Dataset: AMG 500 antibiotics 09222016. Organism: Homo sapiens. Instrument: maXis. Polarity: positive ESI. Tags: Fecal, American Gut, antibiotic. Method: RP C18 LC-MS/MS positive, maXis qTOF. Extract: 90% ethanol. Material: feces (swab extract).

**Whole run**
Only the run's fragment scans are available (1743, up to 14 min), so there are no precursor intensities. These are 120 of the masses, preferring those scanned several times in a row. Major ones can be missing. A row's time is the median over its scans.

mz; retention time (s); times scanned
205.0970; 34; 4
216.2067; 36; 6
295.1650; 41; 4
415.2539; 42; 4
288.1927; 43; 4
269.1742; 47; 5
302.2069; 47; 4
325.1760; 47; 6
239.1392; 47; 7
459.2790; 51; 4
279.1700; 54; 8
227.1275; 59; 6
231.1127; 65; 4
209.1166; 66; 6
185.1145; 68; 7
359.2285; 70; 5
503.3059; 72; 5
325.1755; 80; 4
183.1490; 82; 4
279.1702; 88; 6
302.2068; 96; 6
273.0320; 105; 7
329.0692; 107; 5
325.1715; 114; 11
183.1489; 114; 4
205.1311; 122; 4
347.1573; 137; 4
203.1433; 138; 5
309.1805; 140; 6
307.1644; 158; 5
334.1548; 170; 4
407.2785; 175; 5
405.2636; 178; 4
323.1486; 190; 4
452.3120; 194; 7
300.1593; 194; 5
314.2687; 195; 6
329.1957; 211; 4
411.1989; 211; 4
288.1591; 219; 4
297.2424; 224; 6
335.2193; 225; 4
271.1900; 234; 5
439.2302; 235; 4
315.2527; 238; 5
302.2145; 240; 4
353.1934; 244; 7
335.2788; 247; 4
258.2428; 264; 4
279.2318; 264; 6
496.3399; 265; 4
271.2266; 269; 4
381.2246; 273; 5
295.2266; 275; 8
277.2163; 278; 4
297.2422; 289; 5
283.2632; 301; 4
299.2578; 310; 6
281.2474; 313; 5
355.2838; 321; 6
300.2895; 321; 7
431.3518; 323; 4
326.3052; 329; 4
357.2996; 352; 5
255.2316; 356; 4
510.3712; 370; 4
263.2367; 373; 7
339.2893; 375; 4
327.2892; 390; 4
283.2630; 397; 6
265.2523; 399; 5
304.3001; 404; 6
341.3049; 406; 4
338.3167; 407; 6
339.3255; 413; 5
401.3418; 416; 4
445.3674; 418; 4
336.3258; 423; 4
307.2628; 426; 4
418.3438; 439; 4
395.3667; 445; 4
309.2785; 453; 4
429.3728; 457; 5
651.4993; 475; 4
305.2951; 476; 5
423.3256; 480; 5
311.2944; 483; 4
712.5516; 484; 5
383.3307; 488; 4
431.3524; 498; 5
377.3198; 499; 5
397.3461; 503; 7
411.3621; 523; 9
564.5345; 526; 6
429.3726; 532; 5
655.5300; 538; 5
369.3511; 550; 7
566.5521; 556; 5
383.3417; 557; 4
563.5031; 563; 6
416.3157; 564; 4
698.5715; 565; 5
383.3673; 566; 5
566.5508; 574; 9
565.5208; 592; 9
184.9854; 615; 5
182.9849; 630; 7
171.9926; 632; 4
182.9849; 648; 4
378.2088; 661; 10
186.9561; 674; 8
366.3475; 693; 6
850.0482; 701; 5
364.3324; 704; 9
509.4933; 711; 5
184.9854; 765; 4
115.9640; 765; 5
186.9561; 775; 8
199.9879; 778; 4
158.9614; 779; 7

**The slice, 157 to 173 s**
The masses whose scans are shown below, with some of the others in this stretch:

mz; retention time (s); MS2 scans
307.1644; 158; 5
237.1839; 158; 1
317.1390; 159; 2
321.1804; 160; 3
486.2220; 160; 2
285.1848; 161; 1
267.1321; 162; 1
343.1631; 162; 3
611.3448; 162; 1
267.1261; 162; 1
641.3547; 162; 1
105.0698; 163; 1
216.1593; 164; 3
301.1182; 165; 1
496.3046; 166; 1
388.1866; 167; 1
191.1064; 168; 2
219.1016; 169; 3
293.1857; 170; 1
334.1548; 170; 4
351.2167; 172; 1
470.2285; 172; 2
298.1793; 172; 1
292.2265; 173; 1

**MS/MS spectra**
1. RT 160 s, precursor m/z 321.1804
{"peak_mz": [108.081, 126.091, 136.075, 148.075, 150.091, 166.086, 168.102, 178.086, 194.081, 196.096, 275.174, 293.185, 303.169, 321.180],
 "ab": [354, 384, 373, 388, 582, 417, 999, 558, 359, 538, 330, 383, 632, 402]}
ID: Composition C17H25N2O4+; not identified further.
Annotated peaks:
  m/z 108.081 C7H10N+
  m/z 126.091 C7H12NO+ loss of C10H13NO3
  m/z 136.075 C8H10NO+ loss of C9H15NO3
  m/z 148.075 C9H10NO+ loss of C8H15NO3
  m/z 150.091 C9H12NO+ loss of C8H13NO3
  m/z 166.086 C9H12NO2+ loss of C8H13NO2
  m/z 168.102 C9H14NO2+ loss of C8H11NO2
  m/z 178.086 C10H12NO2+ loss of C7H13NO2
  m/z 194.081 C10H12NO3+ loss of C7H13NO
  m/z 196.096 C10H14NO3+ loss of C7H11NO
  m/z 303.169 C17H23N2O3+ loss of H2O
  m/z 321.180 C17H25N2O4+ precursor

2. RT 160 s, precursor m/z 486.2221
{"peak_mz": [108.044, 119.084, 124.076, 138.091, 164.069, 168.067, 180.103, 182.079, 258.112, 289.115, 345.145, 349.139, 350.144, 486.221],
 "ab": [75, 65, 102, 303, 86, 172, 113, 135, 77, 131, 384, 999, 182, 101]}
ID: Fragments with one fitting formula: 138.091 C8H12NO+, 124.076 C7H10NO+, 108.044 C6H6NO+.

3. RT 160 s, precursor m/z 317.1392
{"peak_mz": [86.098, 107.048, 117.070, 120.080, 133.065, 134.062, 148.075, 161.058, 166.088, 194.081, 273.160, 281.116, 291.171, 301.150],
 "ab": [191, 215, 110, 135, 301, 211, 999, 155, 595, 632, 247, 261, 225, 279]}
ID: Fragments with one fitting formula: 117.070 C9H9+.

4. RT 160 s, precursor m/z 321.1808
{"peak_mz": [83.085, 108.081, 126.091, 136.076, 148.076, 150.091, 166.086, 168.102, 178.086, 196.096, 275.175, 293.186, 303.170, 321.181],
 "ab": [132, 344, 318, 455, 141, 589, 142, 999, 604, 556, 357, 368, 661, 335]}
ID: Composition C17H25N2O4+; not identified further.
Annotated peaks:
  m/z 83.085 C6H11+
  m/z 108.081 C7H10N+
  m/z 126.091 C7H12NO+ loss of C10H13NO3
  m/z 136.076 C8H10NO+ loss of C9H15NO3
  m/z 148.076 C9H10NO+ loss of C8H15NO3
  m/z 150.091 C9H12NO+ loss of C8H13NO3
  m/z 166.086 C9H12NO2+ loss of C8H13NO2
  m/z 168.102 C9H14NO2+ loss of C8H11NO2
  m/z 178.086 C10H12NO2+ loss of C7H13NO2
  m/z 196.096 C10H14NO3+ loss of C7H11NO
  m/z 275.175 C16H23N2O2+ loss of CH2O2
  m/z 293.186 C16H25N2O3+ loss of CO
  m/z 303.170 C17H23N2O3+ loss of H2O
  m/z 321.181 C17H25N2O4+ precursor

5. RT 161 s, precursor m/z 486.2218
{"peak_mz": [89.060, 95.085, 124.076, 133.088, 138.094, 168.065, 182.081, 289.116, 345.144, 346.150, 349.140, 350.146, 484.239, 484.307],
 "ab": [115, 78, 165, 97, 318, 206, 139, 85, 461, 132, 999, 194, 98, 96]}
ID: Fragments with one fitting formula: 168.065 C8H10NO3+, 95.085 C7H11+, 89.060 C4H9O2+.

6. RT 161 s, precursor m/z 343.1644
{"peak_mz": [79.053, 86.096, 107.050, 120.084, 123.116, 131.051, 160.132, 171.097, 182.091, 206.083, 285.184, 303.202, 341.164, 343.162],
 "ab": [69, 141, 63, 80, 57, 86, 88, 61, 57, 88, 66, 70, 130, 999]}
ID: Fragments with one fitting formula: 86.096 C5H12N+.

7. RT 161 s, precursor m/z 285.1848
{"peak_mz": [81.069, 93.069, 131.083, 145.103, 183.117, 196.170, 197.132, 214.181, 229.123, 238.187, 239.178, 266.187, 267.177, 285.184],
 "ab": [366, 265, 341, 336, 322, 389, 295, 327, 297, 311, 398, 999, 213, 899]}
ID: Mass differences fit C4H8 to 229.123.

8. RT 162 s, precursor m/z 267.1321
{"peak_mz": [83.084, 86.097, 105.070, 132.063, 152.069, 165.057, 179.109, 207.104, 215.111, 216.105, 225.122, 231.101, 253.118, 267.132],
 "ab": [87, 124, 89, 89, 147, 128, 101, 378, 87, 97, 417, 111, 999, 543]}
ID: Mass differences fit C2H2O to 225.122. Fragments with one fitting formula: 86.097 C5H12N+.

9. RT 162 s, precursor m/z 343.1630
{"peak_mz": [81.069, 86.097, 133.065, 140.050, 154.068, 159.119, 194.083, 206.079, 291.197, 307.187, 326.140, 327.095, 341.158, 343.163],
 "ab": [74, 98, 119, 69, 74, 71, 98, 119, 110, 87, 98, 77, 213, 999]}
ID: Composition C17H24N2NaO4+; not identified further. This ion alone may not settle the call.

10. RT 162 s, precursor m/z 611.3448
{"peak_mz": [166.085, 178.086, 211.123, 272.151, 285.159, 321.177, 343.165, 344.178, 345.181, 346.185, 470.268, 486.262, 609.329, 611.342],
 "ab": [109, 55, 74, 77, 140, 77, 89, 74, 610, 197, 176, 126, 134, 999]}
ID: Ion formula probably C33H47N4O7+. This scan alone may not settle the call.
Annotated peaks:
  m/z 166.085 C7H10N4O+•
  m/z 178.086 C10H12NO2+
  m/z 211.123 C14H15N2+
  m/z 272.151 C16H20N2O2+•
  m/z 285.159 C17H21N2O2+
  m/z 321.177 C12H25N4O6+
  m/z 343.165 C19H23N2O4+
  m/z 344.178 C24H24O2+•
  m/z 345.181 C19H25N2O4+
  m/z 470.268 C31H36NO3+
  m/z 486.262 C31H36NO4+
  m/z 611.342 C33H47N4O7+ precursor

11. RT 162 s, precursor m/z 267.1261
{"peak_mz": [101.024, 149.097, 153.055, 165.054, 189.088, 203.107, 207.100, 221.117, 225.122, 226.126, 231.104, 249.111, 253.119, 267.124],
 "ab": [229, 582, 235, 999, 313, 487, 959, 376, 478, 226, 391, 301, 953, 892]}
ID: Mass differences fit 2 H2O to 231.104.

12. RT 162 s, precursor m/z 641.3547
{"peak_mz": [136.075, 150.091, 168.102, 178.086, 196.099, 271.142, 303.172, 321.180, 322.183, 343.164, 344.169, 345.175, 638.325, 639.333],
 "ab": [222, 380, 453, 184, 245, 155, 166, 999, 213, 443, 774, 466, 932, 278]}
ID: Possibly a dimer of the ion at 321.180. Fragments with one fitting formula: 150.091 C9H12NO+, 136.075 C8H10NO+.

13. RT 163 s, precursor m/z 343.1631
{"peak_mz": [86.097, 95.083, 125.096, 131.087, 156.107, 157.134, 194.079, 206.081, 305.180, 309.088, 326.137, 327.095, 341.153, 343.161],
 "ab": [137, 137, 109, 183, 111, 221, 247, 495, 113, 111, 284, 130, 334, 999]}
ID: Composition C17H24N2NaO4+; not identified further. This ion alone may not settle the call.

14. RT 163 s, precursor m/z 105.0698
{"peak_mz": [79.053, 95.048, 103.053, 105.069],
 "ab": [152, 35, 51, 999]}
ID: Composition C8H9+; not identified further. May be an in-source fragment.
Annotated peaks:
  m/z 79.053 C6H7+ loss of C2H2
  m/z 105.069 C8H9+ precursor

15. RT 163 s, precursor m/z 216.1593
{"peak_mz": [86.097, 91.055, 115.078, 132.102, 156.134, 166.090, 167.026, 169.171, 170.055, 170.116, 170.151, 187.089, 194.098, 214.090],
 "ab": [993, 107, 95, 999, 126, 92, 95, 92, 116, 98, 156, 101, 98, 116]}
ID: [M+H]+ of C11H21NO3, probably Ethyl 3-(N-butylacetamido)propionate, CCCCN(CCC(=O)OCC)C(C)=O. This scan alone may not settle the call.
Annotated peaks:
  m/z 86.097 C5H12N+ loss of C6H10O3
  m/z 91.055 C7H7+
  m/z 132.102 C6H14NO2+ loss of C5H8O
Ranked candidates for C11H21NO3 [M+H]+:
  Ethyl 3-(N-butylacetamido)propionate, CCCCN(CCC(=O)OCC)C(C)=O (0.89)
  not listed (0.11)

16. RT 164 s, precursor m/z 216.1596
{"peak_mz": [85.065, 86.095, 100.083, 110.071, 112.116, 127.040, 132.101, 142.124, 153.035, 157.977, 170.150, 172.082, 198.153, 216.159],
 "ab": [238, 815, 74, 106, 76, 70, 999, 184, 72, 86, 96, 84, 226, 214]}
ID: Ion formula probably C11H22NO3+. This scan alone may not settle the call.

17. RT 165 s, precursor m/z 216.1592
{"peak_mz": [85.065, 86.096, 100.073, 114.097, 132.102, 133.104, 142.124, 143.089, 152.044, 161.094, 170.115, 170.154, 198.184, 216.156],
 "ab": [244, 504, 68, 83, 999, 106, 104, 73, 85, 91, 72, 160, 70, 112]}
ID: [M+H]+ of C11H21NO3, probably Ethyl 3-(N-butylacetamido)propionate, CCCCN(CCC(=O)OCC)C(C)=O. This scan alone may not settle the call.
Annotated peaks:
  m/z 85.065 C5H9O+ loss of C6H13NO2
  m/z 86.096 C5H12N+ loss of C6H10O3
  m/z 132.102 C6H14NO2+ loss of C5H8O
  m/z 170.154 C10H20NO+ loss of CH2O2
Ranked candidates for C11H21NO3 [M+H]+:
  Ethyl 3-(N-butylacetamido)propionate, CCCCN(CCC(=O)OCC)C(C)=O (0.89)
  not listed (0.11)

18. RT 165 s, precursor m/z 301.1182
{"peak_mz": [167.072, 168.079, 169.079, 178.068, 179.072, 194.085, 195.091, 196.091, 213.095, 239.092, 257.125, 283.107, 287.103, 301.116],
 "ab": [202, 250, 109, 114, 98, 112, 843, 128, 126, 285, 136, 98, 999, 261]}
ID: Ion C16H17N2O4+, likely [M+H]+ of C16H16N2O4; structure open.
Annotated peaks:
  m/z 167.072 C12H9N+•
  m/z 194.085 C13H10N2+•
  m/z 195.091 C13H11N2+ loss of C3H6O4
  m/z 283.107 C16H15N2O3+ loss of H2O
  m/z 287.103 C15H15N2O4+ loss of CH2
  m/z 301.116 C16H17N2O4+ precursor
Ranked candidates for C16H16N2O4 [M+H]+:
  NPPB, O=C(O)c1cc([N+](=O)[O-])ccc1NCCCc1ccccc1 (0.10)
  COC(=O)c1cc(C)nc(-c2cc(C(=O)OC)cc(C)n2)c1 (0.08)
  not listed (0.82)

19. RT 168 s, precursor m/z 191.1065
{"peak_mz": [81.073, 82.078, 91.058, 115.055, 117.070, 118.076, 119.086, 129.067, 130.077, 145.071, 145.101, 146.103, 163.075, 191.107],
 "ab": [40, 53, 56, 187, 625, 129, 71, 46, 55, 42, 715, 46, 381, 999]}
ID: Ion C12H15O2+, likely [M+H]+ of C12H14O2; structure open.
Annotated peaks:
  m/z 115.055 C9H7+ loss of C3H8O2
  m/z 117.070 C9H9+ loss of C3H6O2
  m/z 145.101 C11H13+ loss of CH2O2
  m/z 163.075 C10H11O2+ loss of C2H4
  m/z 191.107 C12H15O2+ precursor

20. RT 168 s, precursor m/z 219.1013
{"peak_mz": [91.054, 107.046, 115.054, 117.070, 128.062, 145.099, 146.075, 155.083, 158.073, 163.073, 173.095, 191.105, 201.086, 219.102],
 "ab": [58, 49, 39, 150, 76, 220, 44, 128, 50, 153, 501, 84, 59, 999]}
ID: Composition C13H15O3+; not identified further. This scan alone may not settle the call.
Annotated peaks:
  m/z 91.054 C7H7+ loss of C6H8O3
  m/z 115.054 C9H7+ loss of C4H8O3
  m/z 117.070 C9H9+ loss of C4H6O3
  m/z 128.062 C10H8+•
  m/z 173.095 C12H13O+ loss of CH2O2
  m/z 219.102 C13H15O3+ precursor
Ranked candidates for C13H16O4 [M+H-H2O]+:
  Ibuprofen carboxy acid, CC(Cc1ccc(C(C)C(=O)O)cc1)C(=O)O (0.24)
  not listed (0.76)

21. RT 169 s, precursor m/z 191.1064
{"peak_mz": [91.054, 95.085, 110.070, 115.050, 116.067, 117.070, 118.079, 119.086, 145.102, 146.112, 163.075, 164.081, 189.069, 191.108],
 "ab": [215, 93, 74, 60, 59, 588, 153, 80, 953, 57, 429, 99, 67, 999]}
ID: Ion C12H15O2+, likely [M+H]+ of C12H14O2; structure open.
Annotated peaks:
  m/z 91.054 C7H7+ loss of C5H8O2
  m/z 95.085 C7H11+ loss of C5H4O2
  m/z 117.070 C9H9+ loss of C3H6O2
  m/z 119.086 C9H11+ loss of C3H4O2
  m/z 145.102 C11H13+ loss of CH2O2
  m/z 163.075 C10H11O2+ loss of C2H4
  m/z 191.108 C12H15O2+ precursor

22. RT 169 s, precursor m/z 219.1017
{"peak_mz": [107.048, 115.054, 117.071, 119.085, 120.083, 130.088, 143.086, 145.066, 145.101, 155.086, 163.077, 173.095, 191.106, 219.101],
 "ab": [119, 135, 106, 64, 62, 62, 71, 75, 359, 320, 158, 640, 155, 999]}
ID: Composition C13H15O3+; not identified further.
Annotated peaks:
  m/z 107.048 C7H7O+ loss of C6H8O2
  m/z 115.054 C9H7+ loss of C4H8O3
  m/z 119.085 C9H11+ loss of C4H4O3
  m/z 143.086 C11H11+ loss of C2H4O3
  m/z 145.101 C11H13+ loss of C2H2O3
  m/z 155.086 C12H11+ loss of CH2O2 + H2O
  m/z 173.095 C12H13O+ loss of CH2O2
  m/z 191.106 C12H15O2+ loss of CO
  m/z 219.101 C13H15O3+ precursor
Ranked candidates for C13H16O4 [M+H-H2O]+:
  Ibuprofen carboxy acid, CC(Cc1ccc(C(C)C(=O)O)cc1)C(=O)O (0.26)
  not listed (0.74)

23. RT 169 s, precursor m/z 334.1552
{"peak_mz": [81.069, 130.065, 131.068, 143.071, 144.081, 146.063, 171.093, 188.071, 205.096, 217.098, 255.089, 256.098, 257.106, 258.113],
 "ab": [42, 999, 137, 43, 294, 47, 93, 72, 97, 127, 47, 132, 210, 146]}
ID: Ion C20H20N3O2+, likely [M+H]+ of C20H19N3O2; structure open. Class: Indoles and derivatives.
Annotated peaks:
  m/z 81.069 C6H9+
  m/z 130.065 C9H8N+
  m/z 144.081 C10H10N+ loss of C10H10N2O2
  m/z 188.071 C11H10NO2+ loss of C9H10N2
  m/z 205.096 C11H13N2O2+ loss of C9H7N

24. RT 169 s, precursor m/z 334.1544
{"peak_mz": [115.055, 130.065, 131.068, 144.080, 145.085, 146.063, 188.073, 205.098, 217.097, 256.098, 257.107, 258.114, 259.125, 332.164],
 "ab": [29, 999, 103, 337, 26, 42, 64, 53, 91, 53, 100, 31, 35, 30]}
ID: Level 3: C20H19N3O2 | [M+H]+ | c12ccccc1[nH]cc2CC(NCc1c[nH]c2ccccc12)C(=O)O or isomer.
Annotated peaks:
  m/z 130.065 C9H8N+
  m/z 144.080 C10H10N+ loss of C10H10N2O2
  m/z 205.098 C11H13N2O2+ loss of C9H7N
  m/z 217.097 C12H13N2O2+ loss of C8H7N

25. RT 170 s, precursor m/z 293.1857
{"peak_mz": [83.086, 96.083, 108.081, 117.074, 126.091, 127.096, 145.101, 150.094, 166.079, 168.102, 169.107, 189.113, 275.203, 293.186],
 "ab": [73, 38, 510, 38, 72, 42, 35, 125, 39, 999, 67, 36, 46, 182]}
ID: Ion C16H25N2O3+, likely [M+H]+ of C16H24N2O3; structure open. This scan alone may not settle the call.
Annotated peaks:
  m/z 83.086 C6H11+
  m/z 108.081 C7H10N+ loss of C9H15NO3
  m/z 126.091 C7H12NO+ loss of C9H13NO2
  m/z 168.102 C9H14NO2+ loss of C7H11NO
  m/z 293.186 C16H25N2O3+ precursor
Ranked candidates for C16H24N2O3 [M+H]+:
  1,3-dicyclohexyl-1,3-diazinane-2,4,6-trione, O=C1CC(=O)N(C2CCCCC2)C(=O)N1C1CCCCC1 (0.11)
  not listed (0.89)

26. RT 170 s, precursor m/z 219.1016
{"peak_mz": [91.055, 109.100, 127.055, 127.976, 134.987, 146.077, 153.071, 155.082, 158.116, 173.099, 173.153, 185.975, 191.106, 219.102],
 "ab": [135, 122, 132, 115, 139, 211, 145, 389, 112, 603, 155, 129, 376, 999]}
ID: Composition C13H15O3+; not identified further. This scan alone may not settle the call.

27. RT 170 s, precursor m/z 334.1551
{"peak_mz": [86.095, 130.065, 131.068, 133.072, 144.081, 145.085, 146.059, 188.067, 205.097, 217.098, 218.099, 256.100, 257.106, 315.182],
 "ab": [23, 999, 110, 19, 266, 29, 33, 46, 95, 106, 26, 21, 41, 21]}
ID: Tentatively O=C(O)C(Cc1c[nH]c2ccccc12)NCc1c[nH]c2ccccc12 (C20H19N3O2, [M+H]+). Class: Indoles and derivatives.
Annotated peaks:
  m/z 130.065 C9H8N+
  m/z 144.081 C10H10N+ loss of C10H10N2O2
  m/z 205.097 C11H13N2O2+ loss of C9H7N
  m/z 217.098 C12H13N2O2+ loss of C8H7N
Ranked candidates for C20H19N3O2 [M+H]+:
  O=C(O)C(Cc1c[nH]c2ccccc12)NCc1c[nH]c2ccccc12 (0.64)
  not listed (0.36)

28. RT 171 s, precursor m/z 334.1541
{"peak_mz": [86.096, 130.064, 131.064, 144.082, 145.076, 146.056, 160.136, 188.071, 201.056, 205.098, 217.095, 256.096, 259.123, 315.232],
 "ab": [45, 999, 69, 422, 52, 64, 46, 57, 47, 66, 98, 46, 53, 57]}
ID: Ion C20H20N3O2+, likely [M+H]+ of C20H19N3O2; structure open. Class: Indoles and derivatives. This scan alone may not settle the call.
Annotated peaks:
  m/z 86.096 C5H12N+
  m/z 130.064 C9H8N+
  m/z 144.082 C10H10N+ loss of C10H10N2O2
  m/z 145.076 C9H9N2+ loss of C11H11NO2
  m/z 188.071 C11H10NO2+ loss of C9H10N2
  m/z 259.123 C18H15N2+ loss of C2H5NO2

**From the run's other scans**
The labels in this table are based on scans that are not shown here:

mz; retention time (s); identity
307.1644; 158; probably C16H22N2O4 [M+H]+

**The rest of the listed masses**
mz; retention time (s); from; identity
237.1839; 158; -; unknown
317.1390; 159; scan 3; unknown
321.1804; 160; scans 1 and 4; C17H25N2O4+
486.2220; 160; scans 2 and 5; unknown
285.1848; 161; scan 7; unknown
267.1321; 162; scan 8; unknown
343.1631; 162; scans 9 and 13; probably C17H24N2NaO4+
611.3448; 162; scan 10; tentatively C33H47N4O7+
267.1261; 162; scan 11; unknown
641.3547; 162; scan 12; unknown
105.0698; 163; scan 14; probably C8H9+
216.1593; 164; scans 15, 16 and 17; likely Ethyl 3-(N-butylacetamido)propionate, C11H21NO3 [M+H]+
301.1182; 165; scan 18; probably C16H16N2O4 [M+H]+
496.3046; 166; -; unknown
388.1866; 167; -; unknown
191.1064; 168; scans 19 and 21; probably C12H14O2 [M+H]+
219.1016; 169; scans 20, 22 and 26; probably C13H15O3+
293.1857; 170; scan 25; probably C16H24N2O3 [M+H]+
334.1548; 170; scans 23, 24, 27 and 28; tentatively O=C(O)C(Cc1c[nH]c2ccccc12)NCc1c[nH]c2ccccc12 or an isomer, C20H19N3O2 [M+H]+
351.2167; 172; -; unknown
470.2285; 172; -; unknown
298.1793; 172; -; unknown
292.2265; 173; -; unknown